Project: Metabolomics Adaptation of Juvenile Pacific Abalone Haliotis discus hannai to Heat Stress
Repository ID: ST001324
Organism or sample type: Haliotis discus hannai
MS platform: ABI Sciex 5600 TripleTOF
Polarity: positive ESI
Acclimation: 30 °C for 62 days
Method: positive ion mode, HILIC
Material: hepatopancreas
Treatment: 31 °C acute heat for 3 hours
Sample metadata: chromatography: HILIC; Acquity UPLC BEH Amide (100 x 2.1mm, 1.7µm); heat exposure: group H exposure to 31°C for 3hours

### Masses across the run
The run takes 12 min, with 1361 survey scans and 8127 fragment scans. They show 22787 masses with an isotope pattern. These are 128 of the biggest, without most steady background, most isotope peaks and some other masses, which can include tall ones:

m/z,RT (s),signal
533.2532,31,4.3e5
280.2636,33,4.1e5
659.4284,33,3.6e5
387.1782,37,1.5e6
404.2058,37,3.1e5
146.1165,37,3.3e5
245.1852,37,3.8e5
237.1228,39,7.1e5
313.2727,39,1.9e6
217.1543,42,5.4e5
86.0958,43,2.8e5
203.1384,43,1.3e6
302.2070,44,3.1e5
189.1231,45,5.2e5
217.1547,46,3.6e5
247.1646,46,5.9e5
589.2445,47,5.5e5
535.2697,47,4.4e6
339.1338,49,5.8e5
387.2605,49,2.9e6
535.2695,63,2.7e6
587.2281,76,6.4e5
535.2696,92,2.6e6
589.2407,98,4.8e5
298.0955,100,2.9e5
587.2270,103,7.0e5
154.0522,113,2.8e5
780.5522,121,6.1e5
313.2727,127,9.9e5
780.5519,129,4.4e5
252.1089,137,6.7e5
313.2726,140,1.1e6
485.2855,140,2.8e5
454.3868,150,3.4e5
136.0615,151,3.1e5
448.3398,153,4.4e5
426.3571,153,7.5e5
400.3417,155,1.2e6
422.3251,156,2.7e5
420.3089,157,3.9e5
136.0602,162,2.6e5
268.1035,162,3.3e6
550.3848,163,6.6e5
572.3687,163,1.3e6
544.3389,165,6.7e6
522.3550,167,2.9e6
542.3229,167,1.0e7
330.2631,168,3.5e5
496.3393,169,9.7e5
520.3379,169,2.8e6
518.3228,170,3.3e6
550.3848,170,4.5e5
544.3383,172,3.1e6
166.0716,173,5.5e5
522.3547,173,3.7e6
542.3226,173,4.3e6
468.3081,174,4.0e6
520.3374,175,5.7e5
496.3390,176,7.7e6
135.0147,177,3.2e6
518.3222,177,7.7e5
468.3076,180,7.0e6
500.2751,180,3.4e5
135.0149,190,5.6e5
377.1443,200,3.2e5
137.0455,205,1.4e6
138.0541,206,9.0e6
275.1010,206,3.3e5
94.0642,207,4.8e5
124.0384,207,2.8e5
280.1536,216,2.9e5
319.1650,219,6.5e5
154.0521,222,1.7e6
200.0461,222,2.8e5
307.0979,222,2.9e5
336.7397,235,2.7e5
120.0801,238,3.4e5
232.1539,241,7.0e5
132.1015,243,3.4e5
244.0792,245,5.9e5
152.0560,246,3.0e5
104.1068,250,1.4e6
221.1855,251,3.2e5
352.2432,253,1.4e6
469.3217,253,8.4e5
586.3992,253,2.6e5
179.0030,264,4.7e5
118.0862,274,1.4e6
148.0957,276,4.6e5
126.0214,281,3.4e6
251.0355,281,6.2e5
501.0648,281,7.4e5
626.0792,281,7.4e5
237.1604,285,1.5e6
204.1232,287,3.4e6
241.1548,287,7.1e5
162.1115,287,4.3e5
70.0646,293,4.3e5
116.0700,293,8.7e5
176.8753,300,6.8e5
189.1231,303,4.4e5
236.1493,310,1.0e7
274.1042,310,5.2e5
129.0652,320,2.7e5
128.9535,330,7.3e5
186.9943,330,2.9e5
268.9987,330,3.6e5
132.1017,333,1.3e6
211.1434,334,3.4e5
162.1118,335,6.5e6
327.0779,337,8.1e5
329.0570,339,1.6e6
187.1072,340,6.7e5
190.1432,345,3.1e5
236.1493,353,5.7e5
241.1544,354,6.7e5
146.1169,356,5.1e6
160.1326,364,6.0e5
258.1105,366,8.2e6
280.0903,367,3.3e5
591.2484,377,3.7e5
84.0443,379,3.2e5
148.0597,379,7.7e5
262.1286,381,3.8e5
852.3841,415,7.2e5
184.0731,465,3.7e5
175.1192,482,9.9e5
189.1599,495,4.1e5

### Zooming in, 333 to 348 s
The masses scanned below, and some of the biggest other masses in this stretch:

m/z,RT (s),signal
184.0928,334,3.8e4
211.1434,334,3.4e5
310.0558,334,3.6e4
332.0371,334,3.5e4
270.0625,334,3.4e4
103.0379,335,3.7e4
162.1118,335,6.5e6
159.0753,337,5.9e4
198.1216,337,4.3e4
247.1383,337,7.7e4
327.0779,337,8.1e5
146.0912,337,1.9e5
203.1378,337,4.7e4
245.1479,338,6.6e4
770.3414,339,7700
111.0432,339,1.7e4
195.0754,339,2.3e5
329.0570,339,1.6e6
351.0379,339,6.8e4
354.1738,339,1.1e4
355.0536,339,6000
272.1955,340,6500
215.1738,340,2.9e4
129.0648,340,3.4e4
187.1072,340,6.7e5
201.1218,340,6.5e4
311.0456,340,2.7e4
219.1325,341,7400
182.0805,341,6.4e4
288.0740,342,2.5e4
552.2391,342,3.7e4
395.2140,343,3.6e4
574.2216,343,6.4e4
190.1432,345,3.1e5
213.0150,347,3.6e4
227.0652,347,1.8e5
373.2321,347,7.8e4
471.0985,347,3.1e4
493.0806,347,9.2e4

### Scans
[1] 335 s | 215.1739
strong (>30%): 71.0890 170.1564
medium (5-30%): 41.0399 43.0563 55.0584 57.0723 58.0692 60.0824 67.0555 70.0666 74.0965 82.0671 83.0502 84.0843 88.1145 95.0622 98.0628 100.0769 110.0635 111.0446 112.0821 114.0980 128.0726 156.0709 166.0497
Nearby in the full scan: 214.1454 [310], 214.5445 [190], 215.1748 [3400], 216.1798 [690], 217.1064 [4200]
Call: Tentatively N'-pentylhexanediamide, CCCCCNC(=O)CCCCC(N)=O or a related isomer (C11H22N2O2, [M+H]+).
Chance of each structure for C11H22N2O2 [M+H]+: 47% N'-pentylhexanediamide, CCCCCNC(=O)CCCCC(N)=O; 53% none of these
Peaks: 41.0399 C3H5+; 60.0824 C3H10N+; 67.0555 C5H7+; 70.0666 C4H8N+; 74.0965 C4H12N+; 82.0671 C5H8N+; 83.0502 C5H7O+; 95.0622 C5H7N2+; 100.0769 C5H10NO+; 111.0446 C6H7O2+; 128.0726 C6H10NO2+ (loss of C5H13N); 170.1564 C10H20NO+ (loss of CH3NO)

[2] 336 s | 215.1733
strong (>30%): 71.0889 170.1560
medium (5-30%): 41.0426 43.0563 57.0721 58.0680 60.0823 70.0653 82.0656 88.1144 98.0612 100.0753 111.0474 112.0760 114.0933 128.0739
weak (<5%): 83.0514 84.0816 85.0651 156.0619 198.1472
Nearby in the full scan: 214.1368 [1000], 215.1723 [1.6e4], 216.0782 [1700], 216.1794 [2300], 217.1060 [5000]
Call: Tentatively N'-pentylhexanediamide, CCCCCNC(=O)CCCCC(N)=O or a related isomer (C11H22N2O2, [M+H]+). Class: Fatty Acyls.
Chance of each structure for C11H22N2O2 [M+H]+: 48% N'-pentylhexanediamide, CCCCCNC(=O)CCCCC(N)=O; 52% none of these
Peaks: 60.0823 C3H10N+; 70.0653 C4H8N+; 82.0656 C5H8N+; 88.1144 C5H14N+; 98.0612 C5H8NO+; 100.0753 C5H10NO+; 112.0760 C6H10NO+; 114.0933 C6H12NO+; 170.1560 C10H20NO+ (loss of CH3NO)

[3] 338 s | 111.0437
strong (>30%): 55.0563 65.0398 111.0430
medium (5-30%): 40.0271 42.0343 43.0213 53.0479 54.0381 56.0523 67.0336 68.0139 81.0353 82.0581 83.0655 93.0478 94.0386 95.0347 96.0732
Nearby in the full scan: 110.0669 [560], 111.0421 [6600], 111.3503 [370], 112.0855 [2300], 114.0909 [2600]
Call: Losses from the precursor: CH2O to 81.0353, CH2O2 to 65.0398. Low-mass fragments fit 68.0139 C3H2NO+, 65.0398 C5H5+, 55.0563 C4H7+, 42.0343 C2H4N+.

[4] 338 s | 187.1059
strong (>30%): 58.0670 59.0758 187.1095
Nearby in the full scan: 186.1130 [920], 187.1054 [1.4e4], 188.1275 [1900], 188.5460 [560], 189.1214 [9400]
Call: Likely formula C8H15N2O3 ([M]+, ion C8H15N2O3+).
Chance of each structure for C8H15N2O3 [M]+: 16% C[N+](C)(C)N1C(=O)CCC1C(=O)O (in silico); 3% C[N+](C)(C)C1CC(C(=O)O)NC1=O (in silico); 81% none of these
Peaks: 58.0670 C3H8N+; 187.1095 C8H15N2O3+ (precursor)

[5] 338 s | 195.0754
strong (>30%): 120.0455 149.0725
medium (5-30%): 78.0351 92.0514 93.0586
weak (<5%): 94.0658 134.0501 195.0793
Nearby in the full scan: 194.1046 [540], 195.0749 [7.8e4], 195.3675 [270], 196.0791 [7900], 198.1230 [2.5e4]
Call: Likely formula C9H10N2O3 ([M+H]+, ion C9H11N2O3+).
Chance of each structure for C9H10N2O3 [M+H]+: 7% 2-[(6-methylpyridine-3-carbonyl)amino]acetic acid, Cc1ccc(C(=O)NCC(=O)O)cn1 (in silico); 3% 2-[(2-methylpyridine-3-carbonyl)amino]acetic acid, Cc1ncccc1C(=O)NCC(=O)O (in silico); 90% none of these
Peaks: 78.0351 C5H4N+; 92.0514 C6H6N+; 94.0658 C6H8N+; 120.0455 C7H6NO+ (loss of C2H5NO2); 149.0725 C8H9N2O+ (loss of CH2O2); 195.0793 C9H11N2O3+ (precursor)

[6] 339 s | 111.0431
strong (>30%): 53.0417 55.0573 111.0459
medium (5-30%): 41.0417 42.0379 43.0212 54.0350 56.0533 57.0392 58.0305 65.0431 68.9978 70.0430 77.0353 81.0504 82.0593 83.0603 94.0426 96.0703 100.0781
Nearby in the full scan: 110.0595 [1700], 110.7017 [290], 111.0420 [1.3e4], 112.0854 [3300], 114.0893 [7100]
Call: Best ion formula, uncertain: C6H7O2+. A better scan would help confirm this. Some main peaks are unassigned, so the spectrum may be mixed.

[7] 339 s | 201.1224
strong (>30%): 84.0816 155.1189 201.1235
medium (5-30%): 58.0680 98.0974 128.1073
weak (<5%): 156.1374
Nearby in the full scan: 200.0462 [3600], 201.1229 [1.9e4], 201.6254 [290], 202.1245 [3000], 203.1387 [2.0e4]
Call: The ion is C9H17N2O3+. Class: Carboxylic acids and derivatives.
Peaks: 84.0816 C5H10N+; 98.0974 C6H12N+; 128.1073 C7H14NO+ (loss of C2H3NO2); 155.1189 C8H15N2O+ (loss of CH2O2); 201.1235 C9H17N2O3+ (precursor)

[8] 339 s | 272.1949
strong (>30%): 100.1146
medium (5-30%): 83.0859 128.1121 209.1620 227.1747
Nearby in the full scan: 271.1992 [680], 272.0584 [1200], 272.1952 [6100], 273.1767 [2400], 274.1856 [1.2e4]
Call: Losses from the precursor: CH3NO to 227.1747. Low-mass fragments fit 83.0859 C6H11+.

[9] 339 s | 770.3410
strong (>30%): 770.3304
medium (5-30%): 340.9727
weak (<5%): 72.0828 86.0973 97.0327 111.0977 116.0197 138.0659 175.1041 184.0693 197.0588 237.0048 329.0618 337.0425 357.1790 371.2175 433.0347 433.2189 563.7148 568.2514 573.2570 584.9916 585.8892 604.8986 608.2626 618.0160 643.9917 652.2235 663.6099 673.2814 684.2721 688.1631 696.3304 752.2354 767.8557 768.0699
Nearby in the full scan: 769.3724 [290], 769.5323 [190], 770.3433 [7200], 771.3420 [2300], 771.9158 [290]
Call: Low-mass fragments fit 86.0973 C5H12N+, 72.0828 C4H10N+. Commonly read as 86.0973 (leucine or isoleucine immonium), though other structures fit.

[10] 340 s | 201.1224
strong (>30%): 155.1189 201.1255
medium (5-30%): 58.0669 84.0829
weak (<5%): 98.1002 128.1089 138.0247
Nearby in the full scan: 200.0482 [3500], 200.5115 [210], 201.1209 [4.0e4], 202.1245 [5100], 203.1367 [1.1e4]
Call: The ion is C9H17N2O3+.
Peaks: 58.0669 C3H8N+; 84.0829 C5H10N+; 155.1189 C8H15N2O+ (loss of CH2O2); 201.1255 C9H17N2O3+ (precursor)

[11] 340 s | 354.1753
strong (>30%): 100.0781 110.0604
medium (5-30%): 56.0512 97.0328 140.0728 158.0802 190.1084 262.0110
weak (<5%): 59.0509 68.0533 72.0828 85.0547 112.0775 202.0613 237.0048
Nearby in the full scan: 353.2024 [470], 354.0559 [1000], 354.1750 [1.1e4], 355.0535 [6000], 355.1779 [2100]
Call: Low-mass fragments fit 100.0781 C5H10NO+, 56.0512 C3H6N+.

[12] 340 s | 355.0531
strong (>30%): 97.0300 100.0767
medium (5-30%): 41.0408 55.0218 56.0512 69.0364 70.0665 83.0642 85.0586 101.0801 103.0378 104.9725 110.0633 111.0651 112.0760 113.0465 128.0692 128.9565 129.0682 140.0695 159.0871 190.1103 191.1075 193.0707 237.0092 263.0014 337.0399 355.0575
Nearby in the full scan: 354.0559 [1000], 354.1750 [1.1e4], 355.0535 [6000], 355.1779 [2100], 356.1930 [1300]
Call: Low-mass fragments fit 70.0665 C4H8N+, 56.0512 C3H6N+.

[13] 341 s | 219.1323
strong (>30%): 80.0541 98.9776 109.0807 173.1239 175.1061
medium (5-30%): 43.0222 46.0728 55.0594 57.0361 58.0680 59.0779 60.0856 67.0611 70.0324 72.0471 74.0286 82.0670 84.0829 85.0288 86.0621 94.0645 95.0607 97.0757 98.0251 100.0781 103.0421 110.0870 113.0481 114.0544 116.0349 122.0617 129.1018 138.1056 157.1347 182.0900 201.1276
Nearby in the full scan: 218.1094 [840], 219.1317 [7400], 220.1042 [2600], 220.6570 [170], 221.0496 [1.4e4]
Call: Best ion formula, uncertain: C9H19N2O4+. Another ion of the same compound would help confirm this. Some main peaks are unassigned, so the spectrum may be mixed.

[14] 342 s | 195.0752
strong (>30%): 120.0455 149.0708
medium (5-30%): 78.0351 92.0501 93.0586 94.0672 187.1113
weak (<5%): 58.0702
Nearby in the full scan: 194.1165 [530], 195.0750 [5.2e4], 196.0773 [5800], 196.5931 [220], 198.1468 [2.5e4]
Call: The ion is C9H11N2O3+.
Peaks: 78.0351 C5H4N+; 92.0501 C6H6N+; 94.0672 C6H8N+; 120.0455 C7H6NO+ (loss of C2H5NO2); 149.0708 C8H9N2O+ (loss of CH2O2)

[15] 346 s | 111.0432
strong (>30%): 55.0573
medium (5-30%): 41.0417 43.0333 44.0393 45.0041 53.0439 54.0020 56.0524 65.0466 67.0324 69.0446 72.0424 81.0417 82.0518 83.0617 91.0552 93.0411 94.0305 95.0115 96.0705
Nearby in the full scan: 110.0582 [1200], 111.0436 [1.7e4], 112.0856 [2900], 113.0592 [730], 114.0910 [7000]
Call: Best ion formula, uncertain: C6H7O2+. A better scan would help confirm this. Some main peaks are unassigned, so the spectrum may be mixed.

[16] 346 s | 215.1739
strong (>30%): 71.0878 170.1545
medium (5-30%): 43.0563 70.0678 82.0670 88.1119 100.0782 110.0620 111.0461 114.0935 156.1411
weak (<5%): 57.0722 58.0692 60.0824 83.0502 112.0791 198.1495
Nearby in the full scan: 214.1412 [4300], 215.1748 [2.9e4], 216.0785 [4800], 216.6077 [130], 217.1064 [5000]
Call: Likely formula C11H22N2O2 ([M+H]+, ion C11H23N2O2+). Class: Fatty Acyls.
Chance of each structure for C11H22N2O2 [M+H]+: 20% N'-pentylhexanediamide, CCCCCNC(=O)CCCCC(N)=O; 7% CCC(C)CNC(=O)CCCCC(N)=O (in silico); 4% N'-(3-methylbutyl)hexanediamide, CC(C)CCNC(=O)CCCCC(N)=O; 69% none of these
Peaks: 82.0670 C5H8N+; 83.0502 C5H7O+; 88.1119 C5H14N+; 110.0620 C6H8NO+; 111.0461 C6H7O2+; 114.0935 C6H12NO+; 156.1411 C9H18NO+ (loss of C2H5NO); 170.1545 C10H20NO+ (loss of CH3NO)

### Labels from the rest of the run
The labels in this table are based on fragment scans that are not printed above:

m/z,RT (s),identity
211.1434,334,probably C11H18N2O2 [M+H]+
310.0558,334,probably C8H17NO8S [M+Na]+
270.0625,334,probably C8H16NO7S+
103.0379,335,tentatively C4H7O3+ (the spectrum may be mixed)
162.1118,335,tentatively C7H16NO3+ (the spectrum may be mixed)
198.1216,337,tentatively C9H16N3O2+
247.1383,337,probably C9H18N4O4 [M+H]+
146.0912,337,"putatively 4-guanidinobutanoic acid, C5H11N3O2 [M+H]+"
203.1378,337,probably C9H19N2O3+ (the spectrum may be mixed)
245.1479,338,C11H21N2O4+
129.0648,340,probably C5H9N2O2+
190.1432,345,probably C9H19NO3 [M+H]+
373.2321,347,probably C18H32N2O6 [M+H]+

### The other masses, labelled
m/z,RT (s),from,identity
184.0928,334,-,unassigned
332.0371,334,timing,probably [M+2Na-H]+ of the molecule that gives 310.0558 (C8H17NO8S)
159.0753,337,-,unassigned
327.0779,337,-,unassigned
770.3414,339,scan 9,unassigned
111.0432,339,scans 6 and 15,tentatively C6H7O2+ (the spectrum may be mixed)
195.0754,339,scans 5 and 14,probably C9H10N2O3 [M+H]+
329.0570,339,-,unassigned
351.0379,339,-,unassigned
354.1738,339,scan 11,unassigned
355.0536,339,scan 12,unassigned
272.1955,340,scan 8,unassigned
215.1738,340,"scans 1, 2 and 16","tentatively N'-pentylhexanediamide or an isomer, C11H22N2O2 [M+H]+"
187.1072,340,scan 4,probably C8H15N2O3 [M]+
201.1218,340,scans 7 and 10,C9H17N2O3+
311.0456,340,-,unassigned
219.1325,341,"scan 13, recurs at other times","tentatively C9H19N2O4+ (the spectrum may be mixed) (perhaps background, or a peak's tail)"
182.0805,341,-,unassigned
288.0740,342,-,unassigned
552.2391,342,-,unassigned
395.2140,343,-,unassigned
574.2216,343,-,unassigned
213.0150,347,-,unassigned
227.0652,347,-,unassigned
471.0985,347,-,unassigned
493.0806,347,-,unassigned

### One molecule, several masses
- At 334 s, 2 masses probably come from one molecule, C8H17NO8S: 310.0558 [M+Na]+ and 332.0371 [M+2Na-H]+.